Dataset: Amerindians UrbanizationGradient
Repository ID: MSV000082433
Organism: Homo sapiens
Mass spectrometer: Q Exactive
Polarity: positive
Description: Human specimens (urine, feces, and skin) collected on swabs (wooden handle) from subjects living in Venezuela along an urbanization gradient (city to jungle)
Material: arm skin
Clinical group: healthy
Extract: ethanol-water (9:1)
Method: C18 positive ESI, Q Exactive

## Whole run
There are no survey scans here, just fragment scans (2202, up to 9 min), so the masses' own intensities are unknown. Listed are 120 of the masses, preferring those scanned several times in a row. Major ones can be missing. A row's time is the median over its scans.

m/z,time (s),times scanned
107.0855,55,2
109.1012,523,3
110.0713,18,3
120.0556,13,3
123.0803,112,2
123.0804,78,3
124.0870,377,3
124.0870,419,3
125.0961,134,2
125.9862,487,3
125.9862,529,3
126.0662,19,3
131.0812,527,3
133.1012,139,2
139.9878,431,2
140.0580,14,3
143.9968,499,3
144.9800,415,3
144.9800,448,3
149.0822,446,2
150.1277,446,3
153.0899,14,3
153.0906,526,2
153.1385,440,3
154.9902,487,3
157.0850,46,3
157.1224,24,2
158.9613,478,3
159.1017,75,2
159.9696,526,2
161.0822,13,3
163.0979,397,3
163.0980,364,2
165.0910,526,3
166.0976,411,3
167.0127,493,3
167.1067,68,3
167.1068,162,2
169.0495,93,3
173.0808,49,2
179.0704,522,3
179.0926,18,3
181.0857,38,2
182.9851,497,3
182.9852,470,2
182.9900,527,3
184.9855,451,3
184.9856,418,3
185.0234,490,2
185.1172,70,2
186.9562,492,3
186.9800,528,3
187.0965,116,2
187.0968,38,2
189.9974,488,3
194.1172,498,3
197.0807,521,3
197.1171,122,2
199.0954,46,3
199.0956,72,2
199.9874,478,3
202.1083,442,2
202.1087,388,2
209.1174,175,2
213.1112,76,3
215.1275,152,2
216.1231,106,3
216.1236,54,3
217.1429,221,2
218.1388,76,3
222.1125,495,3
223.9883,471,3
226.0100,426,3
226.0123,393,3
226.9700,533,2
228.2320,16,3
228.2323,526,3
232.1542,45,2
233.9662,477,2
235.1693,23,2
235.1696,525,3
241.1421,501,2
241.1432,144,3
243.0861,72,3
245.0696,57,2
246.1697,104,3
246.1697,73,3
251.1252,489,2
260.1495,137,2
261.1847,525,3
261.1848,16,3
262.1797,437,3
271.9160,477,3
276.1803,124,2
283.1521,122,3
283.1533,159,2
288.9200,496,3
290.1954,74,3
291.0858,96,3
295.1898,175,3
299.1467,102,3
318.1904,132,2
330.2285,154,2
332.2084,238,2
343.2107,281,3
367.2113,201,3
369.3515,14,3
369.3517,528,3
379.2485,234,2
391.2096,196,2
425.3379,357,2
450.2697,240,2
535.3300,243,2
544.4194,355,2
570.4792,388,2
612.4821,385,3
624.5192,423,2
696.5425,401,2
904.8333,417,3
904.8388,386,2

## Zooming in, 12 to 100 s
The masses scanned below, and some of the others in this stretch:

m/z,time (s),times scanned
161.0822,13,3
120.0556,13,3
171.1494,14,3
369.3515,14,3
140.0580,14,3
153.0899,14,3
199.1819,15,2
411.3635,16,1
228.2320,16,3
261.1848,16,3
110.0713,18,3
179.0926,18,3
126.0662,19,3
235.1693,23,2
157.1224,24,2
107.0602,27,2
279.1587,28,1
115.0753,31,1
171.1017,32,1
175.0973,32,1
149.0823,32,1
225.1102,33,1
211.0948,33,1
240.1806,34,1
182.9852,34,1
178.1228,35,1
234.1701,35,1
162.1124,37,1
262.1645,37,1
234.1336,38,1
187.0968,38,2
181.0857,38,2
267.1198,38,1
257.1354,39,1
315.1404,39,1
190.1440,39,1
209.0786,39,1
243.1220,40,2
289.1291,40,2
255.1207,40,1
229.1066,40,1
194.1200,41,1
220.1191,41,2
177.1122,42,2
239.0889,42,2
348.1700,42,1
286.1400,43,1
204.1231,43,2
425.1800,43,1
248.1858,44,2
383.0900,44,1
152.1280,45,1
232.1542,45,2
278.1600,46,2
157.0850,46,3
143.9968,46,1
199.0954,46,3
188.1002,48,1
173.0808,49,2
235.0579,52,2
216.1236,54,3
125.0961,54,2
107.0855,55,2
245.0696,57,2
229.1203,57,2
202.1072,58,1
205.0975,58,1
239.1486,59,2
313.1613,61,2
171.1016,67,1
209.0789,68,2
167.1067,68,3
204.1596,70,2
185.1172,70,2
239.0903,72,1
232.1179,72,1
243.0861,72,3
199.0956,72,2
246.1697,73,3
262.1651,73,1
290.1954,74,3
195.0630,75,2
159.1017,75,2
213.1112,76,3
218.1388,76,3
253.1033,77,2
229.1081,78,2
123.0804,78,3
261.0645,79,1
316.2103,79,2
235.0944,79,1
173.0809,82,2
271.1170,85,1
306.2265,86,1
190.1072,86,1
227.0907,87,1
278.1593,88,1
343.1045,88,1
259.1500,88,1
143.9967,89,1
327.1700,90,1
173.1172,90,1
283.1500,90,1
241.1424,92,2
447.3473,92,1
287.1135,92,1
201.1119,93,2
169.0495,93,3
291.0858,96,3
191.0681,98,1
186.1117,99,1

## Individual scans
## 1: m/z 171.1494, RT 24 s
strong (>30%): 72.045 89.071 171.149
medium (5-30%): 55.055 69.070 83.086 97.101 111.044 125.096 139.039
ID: Ion C9H19N2O+, likely [M+H]+ of C9H18N2O; structure open.
Peak assignments:
- 171.149 precursor
- 97.101 C7H13+ (C2H6N2O lost)
- 89.071 C3H9N2O+ (C6H10 lost)
- 83.086 C6H11+ (C3H8N2O lost)
- 72.045 C3H6NO+ (C6H13N lost)
- 69.070 C5H9+
- 55.055 C4H7+
Structure candidates for C9H18N2O [M+H]+, most likely first:
- 3-Cyclohexyl-1,1-dimethylurea, CN(C)C(=O)NC1CCCCC1 (0.30)
- other (0.70)

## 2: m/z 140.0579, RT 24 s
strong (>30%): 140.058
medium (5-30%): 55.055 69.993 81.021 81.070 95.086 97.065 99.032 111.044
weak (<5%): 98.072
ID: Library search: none. No formula scored well. Low-mass fragments fit 111.044 C6H7O2+.

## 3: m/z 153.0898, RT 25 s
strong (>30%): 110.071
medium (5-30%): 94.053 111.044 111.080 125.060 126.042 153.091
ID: Ion C9H13O2+, likely [M+H]+ of C9H12O2; structure open.

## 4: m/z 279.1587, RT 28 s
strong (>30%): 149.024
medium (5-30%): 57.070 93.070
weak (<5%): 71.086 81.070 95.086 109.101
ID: Ion C16H23O4+, likely [M+H]+ of C16H22O4; structure open.
Peak assignments:
- 149.024 C8H5O3+
- 93.070 C7H9+
- 81.070 C6H9+
- 57.070 C4H9+

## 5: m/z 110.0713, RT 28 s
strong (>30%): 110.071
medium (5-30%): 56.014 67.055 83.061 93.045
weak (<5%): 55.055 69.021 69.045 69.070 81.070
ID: Ion C5H8N3+, likely [M+H]+ of C5H7N3; structure open.

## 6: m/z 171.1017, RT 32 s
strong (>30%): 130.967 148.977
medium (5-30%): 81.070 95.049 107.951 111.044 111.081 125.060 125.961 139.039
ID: Ion C9H15O3+, likely [M+H]+ of C9H14O3; structure open. Much of the strong signal is not assigned to this ion.

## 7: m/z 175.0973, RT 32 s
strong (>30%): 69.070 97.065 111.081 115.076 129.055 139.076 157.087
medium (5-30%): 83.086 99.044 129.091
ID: Ion C8H15O4+, likely [M+H]+ of C8H14O4; structure open.
Peak assignments:
- 157.087 C8H13O3+ (H2O lost)
- 139.076 C8H11O2+ (2 H2O lost)
- 129.091 C7H13O2+ (CH2O2 lost)
- 129.055 C6H9O3+ (C2H6O lost)
- 115.076 C6H11O2+ (C2H4O2 lost)
- 111.081 C7H11O+ (CH2O2 + H2O lost)
- 99.044 C5H7O2+ (C3H8O2 lost)
- 97.065 C6H9O+ (C2H6O3 lost)
- 83.086 C6H11+ (C2H4O4 lost)
- 69.070 C5H9+

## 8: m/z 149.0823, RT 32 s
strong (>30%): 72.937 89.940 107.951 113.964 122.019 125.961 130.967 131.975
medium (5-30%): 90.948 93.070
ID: Likely inorganic or metal-containing ion.

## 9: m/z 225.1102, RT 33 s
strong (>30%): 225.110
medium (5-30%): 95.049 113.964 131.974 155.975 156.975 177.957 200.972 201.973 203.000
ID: Ion formula probably C10H18NaO4+. A better scan would help confirm this.

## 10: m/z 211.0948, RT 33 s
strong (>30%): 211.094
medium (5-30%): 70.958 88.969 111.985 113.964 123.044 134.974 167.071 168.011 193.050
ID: Ion formula probably C9H16NaO4+. The call may need more than this one scan.

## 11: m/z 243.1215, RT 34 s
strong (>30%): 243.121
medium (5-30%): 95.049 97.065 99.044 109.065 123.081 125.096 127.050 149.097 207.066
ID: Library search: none. No formula scored well. Low-mass fragments fit 109.065 C7H9O+, 99.044 C5H7O2+, 97.065 C6H9O+, 95.049 C6H7O+.

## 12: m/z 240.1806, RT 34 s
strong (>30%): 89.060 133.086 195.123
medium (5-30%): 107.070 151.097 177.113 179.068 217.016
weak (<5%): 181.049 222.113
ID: [M+NH4]+ of C10H22O5, probably 3,6,9,12-Tetraoxatetradecan-1-ol, CCOCCOCCOCCOCCO.
Peak assignments:
- 195.123 C8H19O5+ (C2H7N lost)
- 177.113 C8H17O4+
- 151.097 C6H15O4+ from *OCCOCCOCCO
- 107.070 C4H11O3+ from *OCCOCCO
- 89.060 C4H9O2+
Structure candidates for C10H22O5 [M+NH4]+, most likely first:
- 3,6,9,12-Tetraoxatetradecan-1-ol, CCOCCOCCOCCOCCO (0.70)
- other (0.30)

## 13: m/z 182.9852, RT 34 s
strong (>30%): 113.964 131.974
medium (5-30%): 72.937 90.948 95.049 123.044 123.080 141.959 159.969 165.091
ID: Probably not a sample metabolite as such: iron adduct ion, FeC5H7N2O2+. A better scan would help confirm this.

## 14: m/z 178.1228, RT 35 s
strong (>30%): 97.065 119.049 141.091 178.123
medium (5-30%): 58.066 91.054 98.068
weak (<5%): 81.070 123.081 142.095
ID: Tentatively trimethyl(phenacyl)azanium, C[N+](C)(C)CC(=O)c1ccccc1 (C11H16NO, [M]+).
Peak assignments:
- 178.123 precursor
- 119.049 C8H7O+ (C3H9N lost)
- 97.065 C6H9O+ (C5H7N lost)
- 91.054 C7H7+ (C4H9NO lost)
- 81.070 C6H9+ (C5H7NO lost)
- 58.066 C3H8N+
Structure candidates for C11H16NO [M]+, most likely first:
- trimethyl(phenacyl)azanium, C[N+](C)(C)CC(=O)c1ccccc1 (0.69)
- other (0.31)

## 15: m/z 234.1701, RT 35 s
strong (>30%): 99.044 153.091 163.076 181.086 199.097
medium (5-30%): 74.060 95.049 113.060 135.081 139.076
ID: Ion formula probably C11H24NO4+. A better scan would help confirm this.
Peak assignments:
- 153.091 C9H13O2+
- 139.076 C8H11O2+
- 113.060 C6H9O2+
- 99.044 C5H7O2+
- 95.049 C6H7O+

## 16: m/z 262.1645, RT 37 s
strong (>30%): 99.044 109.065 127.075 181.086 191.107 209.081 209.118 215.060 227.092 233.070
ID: Ion C12H24NO5+, likely [M+NH4]+ of C12H20O5; structure open.
Peak assignments:
- 191.107 C12H15O2+
- 181.086 C10H13O3+
- 127.075 C7H11O2+
- 109.065 C7H9O+
- 99.044 C5H7O2+

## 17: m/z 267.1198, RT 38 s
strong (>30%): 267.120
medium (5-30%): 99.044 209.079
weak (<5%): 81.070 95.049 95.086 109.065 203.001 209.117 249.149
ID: Comes out with scan 16, and the two masses fit one molecule, C12H20O5, as [M+NH4]+ there and [M+Na]+ here. The ion is then C12H20NaO5+.
Peak assignments:
- 267.120 precursor
- 209.117 C12H17O3+
- 209.079 C9H14NaO4+ (C3H6O lost)
- 109.065 C7H9O+
- 99.044 C5H7O2+
- 95.086 C7H11+
- 95.049 C6H7O+
- 81.070 C6H9+

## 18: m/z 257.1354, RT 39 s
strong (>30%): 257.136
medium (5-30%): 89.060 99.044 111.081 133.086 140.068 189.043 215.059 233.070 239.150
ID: Ion formula probably C11H22NaO5+.
Peak assignments:
- 257.136 precursor
- 111.081 C7H11O+
- 99.044 C5H7O2+
- 89.060 C4H9O2+

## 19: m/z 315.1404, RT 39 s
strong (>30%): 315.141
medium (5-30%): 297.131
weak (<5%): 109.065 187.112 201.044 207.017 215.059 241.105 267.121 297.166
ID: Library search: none. No formula scored well. Precursor loses H2O to 297.131. Low-mass fragments fit 109.065 C7H9O+.

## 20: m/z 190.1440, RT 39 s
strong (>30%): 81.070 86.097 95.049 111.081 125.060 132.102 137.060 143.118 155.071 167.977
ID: Ion formula probably C9H20NO3+.
Peak assignments:
- 132.102 C6H14NO2+ (C3H6O lost)
- 111.081 C7H11O+
- 95.049 C6H7O+
- 86.097 C5H12N+
- 81.070 C6H9+
Structure candidates for C9H19NO3 [M+H]+, most likely first:
- CC(C)CC(NC(C)CO)C(=O)O (0.11)
- other (0.89)

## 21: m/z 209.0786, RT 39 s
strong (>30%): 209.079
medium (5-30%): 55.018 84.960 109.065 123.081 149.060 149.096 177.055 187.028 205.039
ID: Ion formula C9H14NaO4+; adduct and structure open. Another ion of the same compound would help confirm this.

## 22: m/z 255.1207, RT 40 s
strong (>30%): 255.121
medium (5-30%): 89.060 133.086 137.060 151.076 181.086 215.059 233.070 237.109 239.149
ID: Ion C11H20NaO5+, likely [M+Na]+ of C11H20O5; structure open. A better scan would help confirm this.
Peak assignments:
- 255.121 precursor
- 237.109 C11H18NaO4+ (H2O lost)
- 181.086 C10H13O3+
- 151.076 C9H11O2+
- 137.060 C8H9O2+
- 89.060 C4H9O2+

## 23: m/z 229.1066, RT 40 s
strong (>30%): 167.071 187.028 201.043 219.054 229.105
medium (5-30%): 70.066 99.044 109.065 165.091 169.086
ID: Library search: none. No formula scored well. Precursor loses C2H4O2 to 169.086, CH2O2 + H2O to 165.091. Low-mass fragments fit 109.065 C7H9O+, 99.044 C5H7O2+, 70.066 C4H8N+. Possible markers: 70.066 (proline immonium).

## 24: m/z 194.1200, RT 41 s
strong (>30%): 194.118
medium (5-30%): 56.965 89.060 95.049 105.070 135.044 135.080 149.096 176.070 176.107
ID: Ion C11H16NO2+, likely [M+H]+ of C11H15NO2; structure open.
Peak assignments:
- 194.118 precursor
- 176.107 C11H14NO+ (H2O lost)
- 135.044 C8H7O2+ (C3H9N lost)
- 105.070 C8H9+ (C3H7NO2 lost)
- 95.049 C6H7O+ (C5H9NO lost)

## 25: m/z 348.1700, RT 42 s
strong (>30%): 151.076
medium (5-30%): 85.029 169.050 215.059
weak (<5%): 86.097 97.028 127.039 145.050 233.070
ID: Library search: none. No formula scored well. Low-mass fragments fit 85.029 C4H5O2+.

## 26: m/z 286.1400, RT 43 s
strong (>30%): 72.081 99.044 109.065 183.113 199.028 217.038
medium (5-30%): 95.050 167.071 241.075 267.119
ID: Ion formula C12H20N3O5+; adduct and structure open. A better scan would help confirm this.
Peak assignments:
- 183.113 C9H15N2O2+
- 167.071 C9H11O3+
- 109.065 C7H9O+
- 99.044 C5H7O2+
- 95.050 C6H7O+
- 72.081 C4H10N+

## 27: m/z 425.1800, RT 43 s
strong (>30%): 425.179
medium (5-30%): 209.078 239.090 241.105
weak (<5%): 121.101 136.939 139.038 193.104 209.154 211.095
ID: Ion formula probably C19H30NaO9+. Another ion of the same compound would help confirm this.
Peak assignments:
- 425.179 precursor
- 241.105 C10H18NaO5+
- 239.090 C10H16NaO5+
- 211.095 C9H16NaO4+
- 209.154 C13H21O2+
- 209.078 C9H14NaO4+
- 139.038 C7H7O3+

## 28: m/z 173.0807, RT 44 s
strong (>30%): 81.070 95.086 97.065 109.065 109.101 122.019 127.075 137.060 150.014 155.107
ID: Ion formula C8H13O4+; adduct and structure open.
Peak assignments:
- 137.060 C8H9O2+ (2 H2O lost)
- 127.075 C7H11O2+ (CH2O2 lost)
- 109.065 C7H9O+ (CH2O2 + H2O lost)
- 97.065 C6H9O+ (C2H4O3 lost)
- 95.086 C7H11+ (CH2O4 lost)
- 81.070 C6H9+ (C2H4O4 lost)

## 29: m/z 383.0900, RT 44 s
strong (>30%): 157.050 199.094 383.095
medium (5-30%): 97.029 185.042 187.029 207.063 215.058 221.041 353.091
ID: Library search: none. No formula scored well. Low-mass fragments fit 97.029 C5H5O2+.

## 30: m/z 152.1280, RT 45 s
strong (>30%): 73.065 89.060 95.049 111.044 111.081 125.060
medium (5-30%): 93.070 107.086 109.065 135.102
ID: Tentatively 2-(2-Ethoxyethoxy)ethanol, CCOCCOCCO (C6H14O3, [M+NH4]+). Much of the strong signal is not assigned to this ion.

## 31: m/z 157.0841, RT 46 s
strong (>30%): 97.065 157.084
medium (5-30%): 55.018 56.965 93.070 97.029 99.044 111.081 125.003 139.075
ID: Ion formula probably C6H14NaO3+. A better scan would help confirm this.
Peak assignments:
- 157.084 precursor
- 97.065 C6H9O+
- 55.018 C3H3O+

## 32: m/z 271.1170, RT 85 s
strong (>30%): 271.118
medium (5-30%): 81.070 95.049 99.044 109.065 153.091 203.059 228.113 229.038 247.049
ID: Ion formula probably C13H19O6+. Another ion of the same compound would help confirm this.
Peak assignments:
- 271.118 precursor
- 153.091 C9H13O2+
- 109.065 C7H9O+
- 99.044 C5H7O2+
- 95.049 C6H7O+
- 81.070 C6H9+

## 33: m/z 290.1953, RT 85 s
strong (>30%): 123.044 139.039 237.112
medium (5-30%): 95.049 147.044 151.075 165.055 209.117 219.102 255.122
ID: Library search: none. No formula scored well.

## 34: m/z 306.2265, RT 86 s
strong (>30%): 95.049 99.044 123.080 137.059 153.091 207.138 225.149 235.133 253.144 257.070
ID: Ion C15H32NO5+, likely [M+NH4]+ of C15H28O5; structure open. A better scan would help confirm this.
Peak assignments:
- 225.149 C13H21O3+
- 207.138 C13H19O2+
- 153.091 C9H13O2+
- 137.059 C8H9O2+
- 99.044 C5H7O2+
- 95.049 C6H7O+

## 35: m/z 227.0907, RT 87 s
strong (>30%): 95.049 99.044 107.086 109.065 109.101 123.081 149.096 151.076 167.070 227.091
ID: Ion C11H15O5+, likely [M+H]+ of C11H14O5; structure open. A better scan would help confirm this.
Peak assignments:
- 227.091 precursor
- 167.070 C9H11O3+ (C2H4O2 lost)
- 151.076 C9H11O2+ (C2H4O3 lost)
- 109.101 C8H13+
- 109.065 C7H9O+
- 107.086 C8H11+
- 99.044 C5H7O2+
- 95.049 C6H7O+
Structure candidates for C11H14O5 [M+H]+, most likely first:
- COc1cc(C(=O)CCO)cc(OC)c1O (0.22)
- 3-hydroxy-1-(2-hydroxy-4,5-dimethoxyphenyl)propan-1-one, COc1cc(O)c(C(=O)CCO)cc1OC (0.20)
- 3-hydroxy-1-(2-hydroxy-4,6-dimethoxyphenyl)propan-1-one, COc1cc(O)c(C(=O)CCO)c(OC)c1 (0.05)
- 3-hydroxy-1-(3-hydroxy-4,5-dimethoxyphenyl)propan-1-one, COc1cc(C(=O)CCO)cc(O)c1OC (0.03)
- other (0.50)

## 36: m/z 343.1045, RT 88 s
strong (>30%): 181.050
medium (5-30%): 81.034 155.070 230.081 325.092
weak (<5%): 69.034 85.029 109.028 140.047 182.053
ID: [M+H-H2O]+ of C15H20O10; a weak lead is COc1cc(C(=O)OCC2OC(O)C(O)C(O)C2O)cc(OC)c1O or something close to it.
Peak assignments:
- 325.092 C15H17O8+ (H2O lost)
- 181.050 C9H9O4+
- 155.070 C8H11O3+
- 109.028 C6H5O2+
- 81.034 C5H5O+
- 69.034 C4H5O+

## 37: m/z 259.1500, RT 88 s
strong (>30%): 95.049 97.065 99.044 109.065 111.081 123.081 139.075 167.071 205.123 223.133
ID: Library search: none. No formula scored well.

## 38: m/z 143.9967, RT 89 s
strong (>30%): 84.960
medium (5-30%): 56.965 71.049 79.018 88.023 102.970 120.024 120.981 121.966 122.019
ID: Likely inorganic or metal-containing ion. A better scan would help confirm this.

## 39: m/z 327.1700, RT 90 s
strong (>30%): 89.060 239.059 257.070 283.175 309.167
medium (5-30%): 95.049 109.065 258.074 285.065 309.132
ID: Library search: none. No formula scored well. Low-mass fragments fit 109.065 C7H9O+, 95.049 C6H7O+, 89.060 C4H9O2+. Possible markers: 89.060 (polyethylene glycol unit).

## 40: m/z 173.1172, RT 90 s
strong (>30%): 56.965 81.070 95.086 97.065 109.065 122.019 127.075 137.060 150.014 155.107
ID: Ion C9H17O3+, likely [M+H]+ of C9H16O3; structure open.
Peak assignments:
- 155.107 C9H15O2+ (H2O lost)
- 127.075 C7H11O2+ (C2H6O lost)
- 109.065 C7H9O+
- 97.065 C6H9O+ (C3H8O2 lost)
- 95.086 C7H11+ (C2H6O3 lost)
- 81.070 C6H9+ (C3H8O3 lost)

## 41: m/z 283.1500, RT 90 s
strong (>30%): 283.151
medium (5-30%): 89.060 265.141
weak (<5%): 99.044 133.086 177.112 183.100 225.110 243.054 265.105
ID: Ion formula probably C13H24NaO5+. A better scan would help confirm this.
Peak assignments:
- 283.151 precursor
- 265.141 C13H22NaO4+ (H2O lost)
- 225.110 C10H18NaO4+ (C3H6O lost)
- 183.100 C8H16NaO3+
- 177.112 C8H17O4+
- 99.044 C5H7O2+
- 89.060 C4H9O2+

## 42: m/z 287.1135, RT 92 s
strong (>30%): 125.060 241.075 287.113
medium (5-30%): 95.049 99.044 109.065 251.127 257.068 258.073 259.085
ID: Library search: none. No formula scored well. Low-mass fragments fit 125.060 C7H9O2+, 109.065 C7H9O+, 99.044 C5H7O2+, 95.049 C6H7O+.

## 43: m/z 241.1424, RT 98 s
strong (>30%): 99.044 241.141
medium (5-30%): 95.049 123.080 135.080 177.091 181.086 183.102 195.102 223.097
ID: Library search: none. No formula scored well. Precursor loses C2H6O to 195.102. Low-mass fragments fit 99.044 C5H7O2+, 95.049 C6H7O+.

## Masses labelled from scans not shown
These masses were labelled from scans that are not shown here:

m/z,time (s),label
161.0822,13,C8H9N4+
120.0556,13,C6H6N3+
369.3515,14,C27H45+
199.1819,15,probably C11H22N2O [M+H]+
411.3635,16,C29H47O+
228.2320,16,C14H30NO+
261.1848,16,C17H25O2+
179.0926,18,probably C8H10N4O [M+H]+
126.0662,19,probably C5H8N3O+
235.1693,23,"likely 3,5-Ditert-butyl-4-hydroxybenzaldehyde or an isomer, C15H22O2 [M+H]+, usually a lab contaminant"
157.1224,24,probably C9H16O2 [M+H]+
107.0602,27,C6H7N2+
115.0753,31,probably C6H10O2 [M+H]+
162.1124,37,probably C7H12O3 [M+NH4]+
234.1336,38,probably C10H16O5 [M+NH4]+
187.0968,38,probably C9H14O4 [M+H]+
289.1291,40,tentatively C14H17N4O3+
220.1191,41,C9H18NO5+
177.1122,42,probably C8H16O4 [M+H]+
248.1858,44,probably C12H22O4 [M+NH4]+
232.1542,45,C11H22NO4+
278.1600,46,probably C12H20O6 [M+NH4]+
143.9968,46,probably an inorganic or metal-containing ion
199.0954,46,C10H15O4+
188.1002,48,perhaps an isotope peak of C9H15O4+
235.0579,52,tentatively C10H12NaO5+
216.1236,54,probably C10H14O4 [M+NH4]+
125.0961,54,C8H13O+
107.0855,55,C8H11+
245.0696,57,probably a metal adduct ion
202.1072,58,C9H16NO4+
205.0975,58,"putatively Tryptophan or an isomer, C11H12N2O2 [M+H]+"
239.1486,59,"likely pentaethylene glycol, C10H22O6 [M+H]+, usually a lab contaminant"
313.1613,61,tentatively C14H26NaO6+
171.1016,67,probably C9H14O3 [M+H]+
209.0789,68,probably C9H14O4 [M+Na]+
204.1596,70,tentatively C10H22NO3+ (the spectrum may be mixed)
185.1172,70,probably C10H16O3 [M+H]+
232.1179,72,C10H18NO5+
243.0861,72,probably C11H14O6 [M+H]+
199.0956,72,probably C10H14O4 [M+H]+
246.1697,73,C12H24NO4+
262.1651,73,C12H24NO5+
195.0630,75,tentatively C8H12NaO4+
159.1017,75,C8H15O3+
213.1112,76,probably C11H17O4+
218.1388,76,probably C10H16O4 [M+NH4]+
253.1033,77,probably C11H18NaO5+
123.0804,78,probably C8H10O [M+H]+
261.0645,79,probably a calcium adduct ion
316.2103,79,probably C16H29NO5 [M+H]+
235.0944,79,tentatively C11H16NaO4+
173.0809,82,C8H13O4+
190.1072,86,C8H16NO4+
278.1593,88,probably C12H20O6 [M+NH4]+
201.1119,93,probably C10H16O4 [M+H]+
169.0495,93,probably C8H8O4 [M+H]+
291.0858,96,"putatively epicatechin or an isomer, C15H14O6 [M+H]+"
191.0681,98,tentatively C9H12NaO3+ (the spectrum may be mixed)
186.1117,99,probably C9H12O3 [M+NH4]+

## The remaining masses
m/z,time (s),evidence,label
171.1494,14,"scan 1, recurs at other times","probably C9H18N2O [M+H]+ (perhaps background, or a peak's tail)"
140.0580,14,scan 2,unknown
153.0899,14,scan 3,probably C9H12O2 [M+H]+
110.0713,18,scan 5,probably C5H7N3 [M+H]+
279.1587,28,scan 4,probably C16H22O4 [M+H]+
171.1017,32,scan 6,probably C9H14O3 [M+H]+ (the spectrum may be mixed)
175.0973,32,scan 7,probably C8H14O4 [M+H]+
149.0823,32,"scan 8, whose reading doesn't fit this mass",unknown
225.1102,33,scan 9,tentatively C10H18NaO4+
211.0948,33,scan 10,tentatively C9H16NaO4+
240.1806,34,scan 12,"likely 3,6,9,12-Tetraoxatetradecan-1-ol, C10H22O5 [M+NH4]+, usually a lab contaminant"
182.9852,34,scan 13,probably an iron adduct ion
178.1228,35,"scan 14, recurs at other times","tentatively trimethyl(phenacyl)azanium, C11H16NO [M]+ (perhaps background, or a peak's tail)"
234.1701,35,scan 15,tentatively C11H24NO4+
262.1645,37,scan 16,probably C12H20O5 [M+NH4]+
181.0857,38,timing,probably [M+H-2H2O]+ of the molecule that gives 234.1336 (C10H16O5)
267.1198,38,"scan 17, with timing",probably [M+Na]+ of the molecule that gives 262.1645 (C12H20O5)
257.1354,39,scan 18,tentatively C11H22NaO5+
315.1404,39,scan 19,unknown
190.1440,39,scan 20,tentatively C9H20NO3+
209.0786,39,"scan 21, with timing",probably [M+Na]+ of the molecule that gives 187.0968 (C9H14O4)
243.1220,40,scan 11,unknown
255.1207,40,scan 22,probably C11H20O5 [M+Na]+
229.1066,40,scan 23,unknown
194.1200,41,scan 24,probably C11H15NO2 [M+H]+
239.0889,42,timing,probably [M+Na]+ of the molecule that gives 234.1336 (C10H16O5)
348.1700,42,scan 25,unknown
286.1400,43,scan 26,probably C12H20N3O5+
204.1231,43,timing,probably [M+NH4]+ of the molecule that gives 187.0968 (C9H14O4)
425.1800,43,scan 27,tentatively C19H30NaO9+
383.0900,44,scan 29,unknown
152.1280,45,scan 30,"tentatively 2-(2-Ethoxyethoxy)ethanol, C6H14O3 [M+NH4]+ (the spectrum may be mixed), usually a lab contaminant"
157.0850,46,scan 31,tentatively C6H14NaO3+
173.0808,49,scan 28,C8H13O4+
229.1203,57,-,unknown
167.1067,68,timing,probably [M+H-H2O]+ of the molecule that gives 185.1172 (C10H16O3)
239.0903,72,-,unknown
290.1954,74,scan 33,unknown
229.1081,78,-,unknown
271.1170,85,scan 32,tentatively C13H19O6+
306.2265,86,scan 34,probably C15H28O5 [M+NH4]+
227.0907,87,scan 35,probably C11H14O5 [M+H]+
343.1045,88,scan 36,"tentatively COc1cc(C(=O)OCC2OC(O)C(O)C(O)C2O)cc(OC)c1O or an isomer, C15H20O10 [M+H-H2O]+"
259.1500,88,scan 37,unknown
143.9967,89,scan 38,probably an inorganic or metal-containing ion
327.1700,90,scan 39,unknown
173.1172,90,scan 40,probably C9H16O3 [M+H]+
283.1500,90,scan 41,tentatively C13H24NaO5+
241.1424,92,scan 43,unknown
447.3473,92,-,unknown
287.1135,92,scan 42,unknown

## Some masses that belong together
- At 37 s, 2 masses probably come from one molecule, C12H20O5: 262.1645 [M+NH4]+ and 267.1198 [M+Na]+.
- At 38 s, 3 masses probably come from one molecule, C10H16O5: 234.1336 [M+NH4]+, 239.0889 [M+Na]+ and 181.0857 [M+H-2H2O]+.
- At 38 s, 3 masses probably come from one molecule, C9H14O4: 187.0968 [M+H]+, 209.0786 [M+Na]+ and 204.1231 [M+NH4]+.
- At 70 s, 2 masses probably come from one molecule, C10H16O3: 185.1172 [M+H]+ and 167.1067 [M+H-H2O]+.